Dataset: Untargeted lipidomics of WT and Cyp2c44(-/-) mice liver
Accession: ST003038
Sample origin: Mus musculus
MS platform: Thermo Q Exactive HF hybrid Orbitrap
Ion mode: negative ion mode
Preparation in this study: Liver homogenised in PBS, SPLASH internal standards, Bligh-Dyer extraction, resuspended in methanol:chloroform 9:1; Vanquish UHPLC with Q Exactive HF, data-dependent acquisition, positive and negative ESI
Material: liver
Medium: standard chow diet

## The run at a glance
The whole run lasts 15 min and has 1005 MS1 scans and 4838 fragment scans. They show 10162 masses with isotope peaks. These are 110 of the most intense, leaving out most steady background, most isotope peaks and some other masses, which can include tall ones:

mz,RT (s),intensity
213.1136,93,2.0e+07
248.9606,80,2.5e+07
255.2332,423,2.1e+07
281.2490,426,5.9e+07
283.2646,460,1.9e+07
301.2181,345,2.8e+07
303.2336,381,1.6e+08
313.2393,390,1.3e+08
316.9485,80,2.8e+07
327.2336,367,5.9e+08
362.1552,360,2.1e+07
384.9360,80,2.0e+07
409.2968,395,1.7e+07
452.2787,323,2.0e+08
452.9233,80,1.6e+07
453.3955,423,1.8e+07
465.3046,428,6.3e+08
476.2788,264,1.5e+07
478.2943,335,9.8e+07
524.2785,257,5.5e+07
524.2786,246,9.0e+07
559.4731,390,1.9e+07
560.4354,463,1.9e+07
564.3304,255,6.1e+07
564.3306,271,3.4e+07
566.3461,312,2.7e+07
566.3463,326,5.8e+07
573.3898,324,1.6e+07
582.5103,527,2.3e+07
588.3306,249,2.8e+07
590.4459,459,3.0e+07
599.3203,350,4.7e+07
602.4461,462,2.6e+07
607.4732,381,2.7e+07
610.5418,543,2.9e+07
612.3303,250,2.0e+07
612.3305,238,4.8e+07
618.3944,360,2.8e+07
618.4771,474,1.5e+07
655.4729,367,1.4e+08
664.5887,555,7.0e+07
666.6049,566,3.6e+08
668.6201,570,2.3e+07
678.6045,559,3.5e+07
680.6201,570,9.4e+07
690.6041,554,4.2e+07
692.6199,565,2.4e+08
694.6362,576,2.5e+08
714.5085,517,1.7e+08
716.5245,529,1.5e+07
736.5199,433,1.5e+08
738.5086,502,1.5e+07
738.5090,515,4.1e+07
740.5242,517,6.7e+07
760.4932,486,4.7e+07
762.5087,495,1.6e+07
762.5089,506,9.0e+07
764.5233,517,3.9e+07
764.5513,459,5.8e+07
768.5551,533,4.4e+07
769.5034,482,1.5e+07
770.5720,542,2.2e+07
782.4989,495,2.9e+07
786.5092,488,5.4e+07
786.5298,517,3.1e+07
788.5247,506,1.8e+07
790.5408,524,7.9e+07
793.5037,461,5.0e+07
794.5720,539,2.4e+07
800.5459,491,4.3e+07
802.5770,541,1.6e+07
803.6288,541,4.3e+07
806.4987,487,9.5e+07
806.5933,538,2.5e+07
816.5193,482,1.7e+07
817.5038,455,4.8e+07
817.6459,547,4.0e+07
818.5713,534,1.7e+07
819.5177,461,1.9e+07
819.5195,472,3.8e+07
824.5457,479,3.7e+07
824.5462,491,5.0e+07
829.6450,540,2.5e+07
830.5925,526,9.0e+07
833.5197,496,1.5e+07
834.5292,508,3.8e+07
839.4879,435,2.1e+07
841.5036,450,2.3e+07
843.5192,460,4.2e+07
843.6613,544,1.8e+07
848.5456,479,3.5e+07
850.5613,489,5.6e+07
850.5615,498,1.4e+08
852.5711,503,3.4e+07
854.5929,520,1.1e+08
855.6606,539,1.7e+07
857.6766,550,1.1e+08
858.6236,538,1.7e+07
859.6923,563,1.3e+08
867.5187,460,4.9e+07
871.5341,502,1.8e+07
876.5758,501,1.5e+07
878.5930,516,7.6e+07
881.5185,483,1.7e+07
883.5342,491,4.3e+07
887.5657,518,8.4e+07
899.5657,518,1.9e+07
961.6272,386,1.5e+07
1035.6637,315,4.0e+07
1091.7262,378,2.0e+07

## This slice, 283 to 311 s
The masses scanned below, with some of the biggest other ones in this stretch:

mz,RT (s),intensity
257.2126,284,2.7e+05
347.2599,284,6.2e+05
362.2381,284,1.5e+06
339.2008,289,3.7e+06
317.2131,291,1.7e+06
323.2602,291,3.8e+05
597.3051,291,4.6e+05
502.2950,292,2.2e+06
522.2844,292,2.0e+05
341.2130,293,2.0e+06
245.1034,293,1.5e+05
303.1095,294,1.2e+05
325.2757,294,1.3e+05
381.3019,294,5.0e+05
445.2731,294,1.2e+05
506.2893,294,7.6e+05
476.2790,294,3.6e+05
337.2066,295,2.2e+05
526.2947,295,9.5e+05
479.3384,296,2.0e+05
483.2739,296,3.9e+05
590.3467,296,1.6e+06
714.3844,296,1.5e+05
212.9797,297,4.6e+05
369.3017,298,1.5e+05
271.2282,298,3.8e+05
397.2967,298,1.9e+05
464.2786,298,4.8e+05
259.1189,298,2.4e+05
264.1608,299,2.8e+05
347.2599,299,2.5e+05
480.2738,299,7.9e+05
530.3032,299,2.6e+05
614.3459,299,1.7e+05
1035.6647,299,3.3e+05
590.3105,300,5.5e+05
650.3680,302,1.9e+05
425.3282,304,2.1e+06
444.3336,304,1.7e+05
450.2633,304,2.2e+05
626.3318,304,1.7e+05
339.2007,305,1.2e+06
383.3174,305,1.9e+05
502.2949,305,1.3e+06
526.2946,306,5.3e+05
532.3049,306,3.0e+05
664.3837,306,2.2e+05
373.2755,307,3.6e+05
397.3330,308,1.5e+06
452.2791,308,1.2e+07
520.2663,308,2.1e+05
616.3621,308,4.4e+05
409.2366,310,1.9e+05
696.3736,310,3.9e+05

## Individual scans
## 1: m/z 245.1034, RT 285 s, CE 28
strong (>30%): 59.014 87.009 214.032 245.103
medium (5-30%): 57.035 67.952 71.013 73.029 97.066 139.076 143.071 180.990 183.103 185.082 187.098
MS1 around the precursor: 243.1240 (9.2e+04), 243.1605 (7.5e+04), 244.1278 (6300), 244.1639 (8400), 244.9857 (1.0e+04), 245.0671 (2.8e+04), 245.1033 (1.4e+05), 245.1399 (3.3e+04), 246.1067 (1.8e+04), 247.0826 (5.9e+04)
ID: Composition C11H17O6-; not identified further.
Peak formulas, by exact mass: m/z 245.103 precursor; m/z 187.098 C9H15O4- loss of C2H2O2; m/z 185.082 C9H13O4- loss of C2H4O2; m/z 183.103 C10H15O3- loss of CH2O3; m/z 143.071 C7H11O3-; m/z 139.076 C8H11O2-; m/z 97.066 C6H9O-; m/z 87.009 C3H3O3-; m/z 73.029 C3H5O2-; m/z 71.013 C3H3O2-; m/z 59.014 C2H3O2-; m/z 57.035 C3H5O-

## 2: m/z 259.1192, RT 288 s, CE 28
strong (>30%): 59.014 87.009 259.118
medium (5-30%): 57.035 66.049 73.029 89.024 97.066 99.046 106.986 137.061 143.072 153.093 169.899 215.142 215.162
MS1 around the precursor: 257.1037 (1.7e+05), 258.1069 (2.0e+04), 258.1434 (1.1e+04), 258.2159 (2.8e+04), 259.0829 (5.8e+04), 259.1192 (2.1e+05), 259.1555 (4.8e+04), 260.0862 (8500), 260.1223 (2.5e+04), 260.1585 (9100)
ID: Composition C12H19O6-; not identified further.
Peak formulas, by exact mass: m/z 259.118 precursor; m/z 153.093 C9H13O2-; m/z 143.072 C7H11O3-; m/z 137.061 C8H9O2-; m/z 99.046 C5H7O2-; m/z 97.066 C6H9O-; m/z 89.024 C3H5O3-; m/z 87.009 C3H3O3-; m/z 73.029 C3H5O2-; m/z 59.014 C2H3O2-; m/z 57.035 C3H5O-

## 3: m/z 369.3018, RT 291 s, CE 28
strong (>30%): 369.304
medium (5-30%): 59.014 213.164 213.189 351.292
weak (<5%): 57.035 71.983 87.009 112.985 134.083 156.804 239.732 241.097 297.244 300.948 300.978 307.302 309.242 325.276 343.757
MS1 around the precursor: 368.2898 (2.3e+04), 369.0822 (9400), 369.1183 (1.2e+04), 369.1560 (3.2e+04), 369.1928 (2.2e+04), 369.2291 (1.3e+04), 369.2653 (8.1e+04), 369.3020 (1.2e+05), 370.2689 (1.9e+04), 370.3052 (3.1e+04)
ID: Losses from the precursor: H2O to 351.292. By mass alone: 134.083 C5H12NO3-, 87.009 C3H3O3-, 59.014 C2H3O2-, 57.035 C3H5O-. No confident formula. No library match. The spectrum may be mixed.

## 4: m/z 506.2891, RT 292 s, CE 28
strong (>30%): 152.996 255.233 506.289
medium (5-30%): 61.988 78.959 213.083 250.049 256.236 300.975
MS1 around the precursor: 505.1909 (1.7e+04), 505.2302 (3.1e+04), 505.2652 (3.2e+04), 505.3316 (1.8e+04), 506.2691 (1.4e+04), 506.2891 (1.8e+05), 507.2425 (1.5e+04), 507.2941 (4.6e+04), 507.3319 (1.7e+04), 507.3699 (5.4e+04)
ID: Ion C24H45NO8P-, likely [M-H]- of C24H46NO8P; structure open.
Peak formulas, by exact mass: m/z 506.289 precursor; m/z 255.233 C16H31O2-; m/z 250.049 C8H13NO6P-; m/z 152.996 C3H6O5P-; m/z 78.959 O3P-
Structure candidates for C24H46NO8P [M-H]-, most likely first: 7% CCCCCCCCCCCCCCCC(=O)OCC(COP(=O)(O)O)OC(=O)C1CCCN1 (in silico); 5% CCCCCCCCCCCCCCCC(=O)OCC(O)COP(=O)(O)OCCN=CCC=O (in silico); 4% C=CC(=O)NCCOP(=O)(O)OCC(O)COC(=O)CCCCCCCCCCCCCCC (in silico); 84% other

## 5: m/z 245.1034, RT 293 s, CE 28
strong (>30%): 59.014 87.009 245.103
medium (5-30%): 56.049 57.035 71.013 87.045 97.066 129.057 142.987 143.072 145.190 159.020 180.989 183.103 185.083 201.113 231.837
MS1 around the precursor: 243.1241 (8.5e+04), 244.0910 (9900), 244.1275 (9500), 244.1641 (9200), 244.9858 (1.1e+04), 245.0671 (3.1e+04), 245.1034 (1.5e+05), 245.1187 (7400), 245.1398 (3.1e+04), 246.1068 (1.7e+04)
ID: Composition C11H17O6-; not identified further.
Peak formulas, by exact mass: m/z 245.103 precursor; m/z 201.113 C10H17O4- loss of CO2; m/z 185.083 C9H13O4- loss of C2H4O2; m/z 183.103 C10H15O3- loss of CH2O3; m/z 143.072 C7H11O3-; m/z 97.066 C6H9O-; m/z 87.045 C4H7O2-; m/z 87.009 C3H3O3-; m/z 59.014 C2H3O2-; m/z 57.035 C3H5O-

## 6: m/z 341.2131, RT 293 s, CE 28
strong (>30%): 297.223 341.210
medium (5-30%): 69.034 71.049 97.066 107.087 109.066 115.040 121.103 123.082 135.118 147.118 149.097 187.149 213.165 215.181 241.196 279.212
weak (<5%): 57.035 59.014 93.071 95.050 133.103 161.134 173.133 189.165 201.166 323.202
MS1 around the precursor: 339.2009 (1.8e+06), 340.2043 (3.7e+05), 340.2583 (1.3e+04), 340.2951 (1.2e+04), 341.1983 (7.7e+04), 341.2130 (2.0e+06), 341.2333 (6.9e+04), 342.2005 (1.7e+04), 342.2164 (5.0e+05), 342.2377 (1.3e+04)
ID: FA 22:7;O, C22H30O3, [M-H]- (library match).
Peak formulas, by exact mass: m/z 341.210 precursor; m/z 323.202 C22H27O2- loss of H2O; m/z 297.223 C21H29O- loss of CO2; m/z 279.212 C21H27- loss of CH2O3; m/z 241.196 C18H25-; m/z 215.181 C16H23-; m/z 213.165 C16H21-; m/z 201.166 C15H21-; m/z 189.165 C14H21-; m/z 187.149 C14H19-; m/z 173.133 C13H17-; m/z 161.134 C12H17-; m/z 149.097 C10H13O-; m/z 147.118 C11H15-; m/z 135.118 C10H15-; m/z 133.103 C10H13-; m/z 123.082 C8H11O-; m/z 121.103 C9H13-; m/z 115.040 C5H7O3-; m/z 109.066 C7H9O-; m/z 107.087 C8H11-; m/z 97.066 C6H9O-; m/z 95.050 C6H7O-; m/z 93.071 C7H9-; m/z 71.049 C4H7O-; m/z 69.034 C4H5O-; m/z 57.035 C3H5O-

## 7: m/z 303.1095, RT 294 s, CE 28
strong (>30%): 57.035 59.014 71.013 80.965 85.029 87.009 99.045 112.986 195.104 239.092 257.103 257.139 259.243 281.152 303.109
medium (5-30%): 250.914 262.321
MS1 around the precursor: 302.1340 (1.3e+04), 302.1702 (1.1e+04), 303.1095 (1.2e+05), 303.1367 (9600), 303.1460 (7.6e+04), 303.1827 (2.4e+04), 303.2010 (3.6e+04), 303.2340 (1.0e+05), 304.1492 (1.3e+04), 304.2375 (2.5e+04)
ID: Composition C13H19O8-; not identified further. Another ion of the same compound would help confirm this.
Peak formulas, by exact mass: m/z 303.109 precursor; m/z 257.103 C12H17O6- loss of CH2O2; m/z 239.092 C12H15O5- loss of CH2O2 + H2O; m/z 195.104 C11H15O3-; m/z 99.045 C5H7O2-; m/z 87.009 C3H3O3-; m/z 85.029 C4H5O2-; m/z 71.013 C3H3O2-; m/z 59.014 C2H3O2-; m/z 57.035 C3H5O-

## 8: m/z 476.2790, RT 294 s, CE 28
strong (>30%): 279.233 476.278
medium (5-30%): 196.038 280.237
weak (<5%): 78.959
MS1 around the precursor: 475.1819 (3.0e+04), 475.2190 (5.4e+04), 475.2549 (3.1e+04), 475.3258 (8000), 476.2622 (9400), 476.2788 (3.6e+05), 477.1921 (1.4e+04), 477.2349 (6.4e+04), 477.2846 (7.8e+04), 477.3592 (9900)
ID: lysophosphatidylethanolamine; LPE 18:2; C23H44NO7P; [M-H]-.
Peak formulas, by exact mass: m/z 476.278 precursor; m/z 279.233 C18H31O2-; m/z 196.038 C5H11NO5P-; m/z 78.959 O3P-

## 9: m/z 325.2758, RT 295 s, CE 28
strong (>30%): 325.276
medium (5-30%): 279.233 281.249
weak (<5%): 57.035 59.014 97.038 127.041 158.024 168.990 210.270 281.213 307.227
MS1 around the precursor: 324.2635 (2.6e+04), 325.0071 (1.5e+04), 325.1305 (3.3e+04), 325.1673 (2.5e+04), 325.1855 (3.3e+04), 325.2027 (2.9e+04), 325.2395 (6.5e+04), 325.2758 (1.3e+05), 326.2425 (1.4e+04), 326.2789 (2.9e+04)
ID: Composition C20H37O3-; not identified further.
Peak formulas, by exact mass: m/z 325.276 precursor; m/z 281.249 C18H33O2- loss of C2H4O; m/z 281.213 C17H29O3- loss of C3H8; m/z 279.233 C18H31O2- loss of C2H6O; m/z 59.014 C2H3O2-; m/z 57.035 C3H5O-
Structure candidates for C20H38O3 [M-H]-, most likely first: 20% 18-ethoxyoctadec-9-enoic acid, CCOCCCCCCCCC=CCCCCCCCC(=O)O; 5% 3-ethoxyoctadec-11-enoic acid, CCCCCCC=CCCCCCCCC(CC(=O)O)OCC; 75% other

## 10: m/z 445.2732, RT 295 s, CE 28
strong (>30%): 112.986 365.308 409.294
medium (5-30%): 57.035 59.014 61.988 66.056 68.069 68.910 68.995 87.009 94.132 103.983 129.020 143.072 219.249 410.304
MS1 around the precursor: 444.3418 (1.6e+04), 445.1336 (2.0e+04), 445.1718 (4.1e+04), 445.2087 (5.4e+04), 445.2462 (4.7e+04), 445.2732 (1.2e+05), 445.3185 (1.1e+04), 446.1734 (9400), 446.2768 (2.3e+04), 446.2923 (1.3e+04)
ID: Losses from the precursor: HPO3 to 365.308. By mass alone: 129.020 C5H5O4-, 87.009 C3H3O3-, 59.014 C2H3O2-, 57.035 C3H5O-. No confident formula. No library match. The spectrum may be mixed.

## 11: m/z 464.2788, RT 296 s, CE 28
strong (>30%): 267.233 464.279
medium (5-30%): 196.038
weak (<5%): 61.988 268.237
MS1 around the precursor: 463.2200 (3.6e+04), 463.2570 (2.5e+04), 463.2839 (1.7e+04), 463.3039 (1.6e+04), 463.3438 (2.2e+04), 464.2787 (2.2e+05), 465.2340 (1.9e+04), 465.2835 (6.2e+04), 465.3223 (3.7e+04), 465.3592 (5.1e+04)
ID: LPE 17:1, C22H44NO7P, [M-H]-; lysophosphatidylethanolamine by its class-specific fragments.
Peak formulas, by exact mass: m/z 464.279 precursor; m/z 267.233 C17H31O2-; m/z 196.038 C5H11NO5P-

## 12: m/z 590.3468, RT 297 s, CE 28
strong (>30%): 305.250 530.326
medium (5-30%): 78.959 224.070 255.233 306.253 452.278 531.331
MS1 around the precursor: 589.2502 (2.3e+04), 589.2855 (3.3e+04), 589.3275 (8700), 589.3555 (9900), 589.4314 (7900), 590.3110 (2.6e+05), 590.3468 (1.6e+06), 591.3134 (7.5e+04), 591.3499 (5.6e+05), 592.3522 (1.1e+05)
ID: [M+HCOO]- of LPC 20:3, C28H52NO7P (rule-based lipid annotation). Double-bond position and branching are not determined.
Peak formulas, by exact mass: m/z 530.326 C27H49NO7P- loss of C2H4O2; m/z 452.278 C21H43NO7P-; m/z 305.250 C20H33O2-; m/z 255.233 C16H31O2-; m/z 224.070 C7H15NO5P-; m/z 78.959 O3P-

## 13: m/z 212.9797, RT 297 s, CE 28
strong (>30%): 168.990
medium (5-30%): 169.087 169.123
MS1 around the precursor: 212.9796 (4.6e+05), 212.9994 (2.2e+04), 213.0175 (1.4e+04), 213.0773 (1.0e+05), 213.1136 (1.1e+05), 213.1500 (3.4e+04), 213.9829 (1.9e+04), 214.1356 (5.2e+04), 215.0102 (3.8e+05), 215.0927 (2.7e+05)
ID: Likely PFBA, O=C(O)C(F)(F)C(F)(F)C(F)(F)F or a close isomer (C4HF7O2, [M-H]-).
Peak formulas, by exact mass: m/z 168.990 C3F7- loss of CO2
Structure candidates for C4HF7O2 [M-H]-, most likely first: 49% PFBA, O=C(O)C(F)(F)C(F)(F)C(F)(F)F; 51% other

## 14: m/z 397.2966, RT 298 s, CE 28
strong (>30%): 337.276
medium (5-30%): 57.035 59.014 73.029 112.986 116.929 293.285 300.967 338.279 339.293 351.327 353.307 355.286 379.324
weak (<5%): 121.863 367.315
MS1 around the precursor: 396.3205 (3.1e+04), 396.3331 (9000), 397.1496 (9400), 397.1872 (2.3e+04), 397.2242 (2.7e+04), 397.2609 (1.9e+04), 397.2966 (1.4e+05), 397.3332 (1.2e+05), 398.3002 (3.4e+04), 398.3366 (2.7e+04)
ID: Composition C23H41O5-; not identified further.
Peak formulas, by exact mass: m/z 355.286 C21H39O4- loss of C2H2O; m/z 353.307 C22H41O3- loss of CO2; m/z 337.276 C21H37O3- loss of C2H4O2; m/z 293.285 C20H37O-; m/z 73.029 C3H5O2-; m/z 59.014 C2H3O2-; m/z 57.035 C3H5O-

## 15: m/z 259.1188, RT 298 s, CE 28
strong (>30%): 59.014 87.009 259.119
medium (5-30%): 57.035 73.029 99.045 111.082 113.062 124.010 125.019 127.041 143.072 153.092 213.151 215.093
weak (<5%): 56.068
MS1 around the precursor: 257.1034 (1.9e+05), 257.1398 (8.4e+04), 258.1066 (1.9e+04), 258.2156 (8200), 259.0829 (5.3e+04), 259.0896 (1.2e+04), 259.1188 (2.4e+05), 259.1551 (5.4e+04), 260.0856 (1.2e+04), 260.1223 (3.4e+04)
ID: Composition C12H19O6-; not identified further.
Peak formulas, by exact mass: m/z 259.119 precursor; m/z 215.093 C10H15O5- loss of C2H4O; m/z 153.092 C9H13O2-; m/z 143.072 C7H11O3-; m/z 127.041 C6H7O3-; m/z 113.062 C6H9O2-; m/z 111.082 C7H11O-; m/z 99.045 C5H7O2-; m/z 87.009 C3H3O3-; m/z 73.029 C3H5O2-; m/z 59.014 C2H3O2-; m/z 57.035 C3H5O-

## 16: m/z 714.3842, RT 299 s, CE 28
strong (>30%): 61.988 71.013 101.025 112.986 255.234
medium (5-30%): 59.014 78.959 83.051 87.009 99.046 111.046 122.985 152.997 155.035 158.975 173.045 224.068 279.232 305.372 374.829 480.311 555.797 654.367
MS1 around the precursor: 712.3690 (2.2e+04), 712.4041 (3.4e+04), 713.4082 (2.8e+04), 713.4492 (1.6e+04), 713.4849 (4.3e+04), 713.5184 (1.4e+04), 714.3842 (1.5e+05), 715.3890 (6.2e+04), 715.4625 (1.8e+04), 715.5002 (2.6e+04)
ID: By mass alone: 111.046 C6H7O2-, 101.025 C4H5O3-, 99.046 C5H7O2-, 87.009 C3H3O3-, 83.051 C5H7O-, 59.014 C2H3O2-. No confident formula. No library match.

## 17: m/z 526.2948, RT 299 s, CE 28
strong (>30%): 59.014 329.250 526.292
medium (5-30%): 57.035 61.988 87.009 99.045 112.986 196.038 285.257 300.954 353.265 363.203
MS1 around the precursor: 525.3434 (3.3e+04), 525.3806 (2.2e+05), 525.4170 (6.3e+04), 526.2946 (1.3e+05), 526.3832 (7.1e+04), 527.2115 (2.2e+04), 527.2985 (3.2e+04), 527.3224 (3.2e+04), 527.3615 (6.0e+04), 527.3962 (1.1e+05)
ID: Lipid: LPE 22:5 (C27H46NO7P, [M-H]-). The chain is known only by its carbons and double bonds.
Peak formulas, by exact mass: m/z 526.292 precursor; m/z 329.250 C22H33O2-; m/z 196.038 C5H11NO5P-; m/z 99.045 C5H7O2-; m/z 87.009 C3H3O3-; m/z 59.014 C2H3O2-; m/z 57.035 C3H5O-

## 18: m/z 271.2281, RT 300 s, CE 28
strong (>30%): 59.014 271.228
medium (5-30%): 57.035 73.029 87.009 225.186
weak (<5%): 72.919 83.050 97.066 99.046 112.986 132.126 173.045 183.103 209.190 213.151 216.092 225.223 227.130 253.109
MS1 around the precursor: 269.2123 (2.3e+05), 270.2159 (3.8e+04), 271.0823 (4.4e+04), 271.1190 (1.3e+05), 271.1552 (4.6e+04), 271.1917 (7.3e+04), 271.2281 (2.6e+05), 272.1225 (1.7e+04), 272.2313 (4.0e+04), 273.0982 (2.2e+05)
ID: Composition C16H31O3-; not identified further.
Peak formulas, by exact mass: m/z 271.228 precursor; m/z 225.223 C15H29O- loss of CH2O2; m/z 225.186 C14H25O2- loss of C2H6O; m/z 213.151 C12H21O3- loss of C4H10; m/z 99.046 C5H7O2-; m/z 97.066 C6H9O-; m/z 87.009 C3H3O3-; m/z 83.050 C5H7O-; m/z 73.029 C3H5O2-; m/z 59.014 C2H3O2-; m/z 57.035 C3H5O-

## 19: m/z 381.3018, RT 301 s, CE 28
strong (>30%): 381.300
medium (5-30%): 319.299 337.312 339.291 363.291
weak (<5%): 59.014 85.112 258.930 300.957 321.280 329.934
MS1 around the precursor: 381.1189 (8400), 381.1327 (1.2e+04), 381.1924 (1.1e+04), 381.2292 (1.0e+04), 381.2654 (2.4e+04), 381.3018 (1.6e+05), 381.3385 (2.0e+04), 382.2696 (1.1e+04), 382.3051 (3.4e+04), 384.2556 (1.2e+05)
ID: Composition C23H41O4-; not identified further.
Peak formulas, by exact mass: m/z 381.300 precursor; m/z 363.291 C23H39O3- loss of H2O; m/z 339.291 C21H39O3- loss of C2H2O; m/z 337.312 C22H41O2- loss of CO2; m/z 321.280 C21H37O2- loss of C2H4O2; m/z 59.014 C2H3O2-

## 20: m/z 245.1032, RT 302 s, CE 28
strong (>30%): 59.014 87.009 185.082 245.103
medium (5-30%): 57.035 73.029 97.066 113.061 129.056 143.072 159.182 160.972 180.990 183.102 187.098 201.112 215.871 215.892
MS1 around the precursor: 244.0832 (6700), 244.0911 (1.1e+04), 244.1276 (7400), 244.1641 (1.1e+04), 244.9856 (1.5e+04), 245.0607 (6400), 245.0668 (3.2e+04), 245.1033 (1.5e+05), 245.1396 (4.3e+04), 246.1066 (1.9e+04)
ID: Composition C11H17O6-; not identified further.
Peak formulas, by exact mass: m/z 245.103 precursor; m/z 187.098 C9H15O4- loss of C2H2O2; m/z 185.082 C9H13O4- loss of C2H4O2; m/z 183.102 C10H15O3- loss of CH2O3; m/z 143.072 C7H11O3-; m/z 129.056 C6H9O3-; m/z 113.061 C6H9O2-; m/z 97.066 C6H9O-; m/z 87.009 C3H3O3-; m/z 73.029 C3H5O2-; m/z 59.014 C2H3O2-; m/z 57.035 C3H5O-

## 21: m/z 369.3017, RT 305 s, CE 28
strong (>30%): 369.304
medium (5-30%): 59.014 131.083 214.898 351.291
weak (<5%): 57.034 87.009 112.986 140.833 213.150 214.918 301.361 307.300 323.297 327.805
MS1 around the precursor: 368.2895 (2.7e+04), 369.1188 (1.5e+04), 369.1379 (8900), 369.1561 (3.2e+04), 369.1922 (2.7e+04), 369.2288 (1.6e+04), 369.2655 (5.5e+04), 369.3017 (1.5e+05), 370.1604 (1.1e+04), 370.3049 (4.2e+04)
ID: Composition C22H41O4-; not identified further.
Peak formulas, by exact mass: m/z 369.304 precursor; m/z 351.291 C22H39O3- loss of H2O; m/z 213.150 C12H21O3-; m/z 87.009 C3H3O3-; m/z 59.014 C2H3O2-; m/z 57.034 C3H5O-

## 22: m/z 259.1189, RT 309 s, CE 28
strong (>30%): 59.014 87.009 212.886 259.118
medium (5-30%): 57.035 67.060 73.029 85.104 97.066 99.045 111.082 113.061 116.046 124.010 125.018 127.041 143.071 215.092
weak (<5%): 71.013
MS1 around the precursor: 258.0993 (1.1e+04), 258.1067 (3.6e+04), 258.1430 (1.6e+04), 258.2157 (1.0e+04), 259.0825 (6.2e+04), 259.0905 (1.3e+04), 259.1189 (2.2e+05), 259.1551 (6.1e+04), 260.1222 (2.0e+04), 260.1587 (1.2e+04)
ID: Composition C12H19O6-; not identified further.
Peak formulas, by exact mass: m/z 259.118 precursor; m/z 215.092 C10H15O5- loss of C2H4O; m/z 143.071 C7H11O3-; m/z 127.041 C6H7O3-; m/z 113.061 C6H9O2-; m/z 111.082 C7H11O-; m/z 99.045 C5H7O2-; m/z 97.066 C6H9O-; m/z 87.009 C3H3O3-; m/z 73.029 C3H5O2-; m/z 71.013 C3H3O2-; m/z 59.014 C2H3O2-; m/z 57.035 C3H5O-

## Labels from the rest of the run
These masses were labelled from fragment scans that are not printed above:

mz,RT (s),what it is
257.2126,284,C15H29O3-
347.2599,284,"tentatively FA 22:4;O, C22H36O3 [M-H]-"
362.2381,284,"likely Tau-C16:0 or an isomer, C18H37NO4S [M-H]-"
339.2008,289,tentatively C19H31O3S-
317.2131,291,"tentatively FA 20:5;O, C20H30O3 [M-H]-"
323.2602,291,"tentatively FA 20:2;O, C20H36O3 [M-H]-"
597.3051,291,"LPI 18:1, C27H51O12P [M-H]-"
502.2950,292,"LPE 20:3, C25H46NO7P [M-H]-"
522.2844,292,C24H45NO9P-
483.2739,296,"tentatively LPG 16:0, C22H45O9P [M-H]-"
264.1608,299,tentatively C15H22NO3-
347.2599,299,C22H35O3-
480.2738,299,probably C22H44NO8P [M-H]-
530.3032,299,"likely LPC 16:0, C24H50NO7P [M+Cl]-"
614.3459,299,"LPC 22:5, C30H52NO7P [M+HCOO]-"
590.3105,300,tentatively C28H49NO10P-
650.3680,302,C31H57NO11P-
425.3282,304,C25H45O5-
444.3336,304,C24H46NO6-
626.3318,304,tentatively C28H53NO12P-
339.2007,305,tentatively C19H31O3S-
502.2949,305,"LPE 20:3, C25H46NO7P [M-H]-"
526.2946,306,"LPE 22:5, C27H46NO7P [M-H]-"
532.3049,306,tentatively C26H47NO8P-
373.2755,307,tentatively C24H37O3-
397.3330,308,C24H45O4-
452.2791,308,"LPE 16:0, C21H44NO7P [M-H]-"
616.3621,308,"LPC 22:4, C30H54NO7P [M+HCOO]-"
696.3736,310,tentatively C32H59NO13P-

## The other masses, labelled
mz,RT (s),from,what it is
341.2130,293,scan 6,"putatively FA 22:7;O, C22H30O3 [M-H]-"
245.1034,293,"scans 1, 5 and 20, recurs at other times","C11H17O6- (perhaps background, or a peak's tail)"
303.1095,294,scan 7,probably C13H19O8-
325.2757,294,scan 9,C20H37O3-
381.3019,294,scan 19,C23H41O4-
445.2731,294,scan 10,unknown
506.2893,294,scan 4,probably C24H46NO8P [M-H]-
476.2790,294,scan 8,"LPE 18:2, C23H44NO7P [M-H]-"
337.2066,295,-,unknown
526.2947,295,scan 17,"LPE 22:5, C27H46NO7P [M-H]-"
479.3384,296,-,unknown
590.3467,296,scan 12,"LPC 20:3, C28H52NO7P [M+HCOO]-"
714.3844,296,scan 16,unknown
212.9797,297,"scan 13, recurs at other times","likely PFBA or an isomer, C4HF7O2 [M-H]-, usually a lab contaminant (perhaps background, or a peak's tail)"
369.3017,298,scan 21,C22H41O4-
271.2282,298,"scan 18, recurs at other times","C16H31O3- (perhaps background, or a peak's tail)"
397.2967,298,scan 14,C23H41O5-
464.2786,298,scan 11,"LPE 17:1, C22H44NO7P [M-H]-"
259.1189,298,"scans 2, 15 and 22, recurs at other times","C12H19O6- (perhaps background, or a peak's tail)"
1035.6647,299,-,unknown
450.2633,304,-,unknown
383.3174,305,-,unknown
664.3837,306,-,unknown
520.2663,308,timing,probably [M-H+HCOONa]- of the molecule that gives 452.2791 (LPE 16:0)
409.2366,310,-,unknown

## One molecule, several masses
- At 308 s, 2 masses probably come from one molecule, LPE 16:0 (C21H44NO7P): 452.2791 [M-H]- and 520.2663 [M-H+HCOONa]-.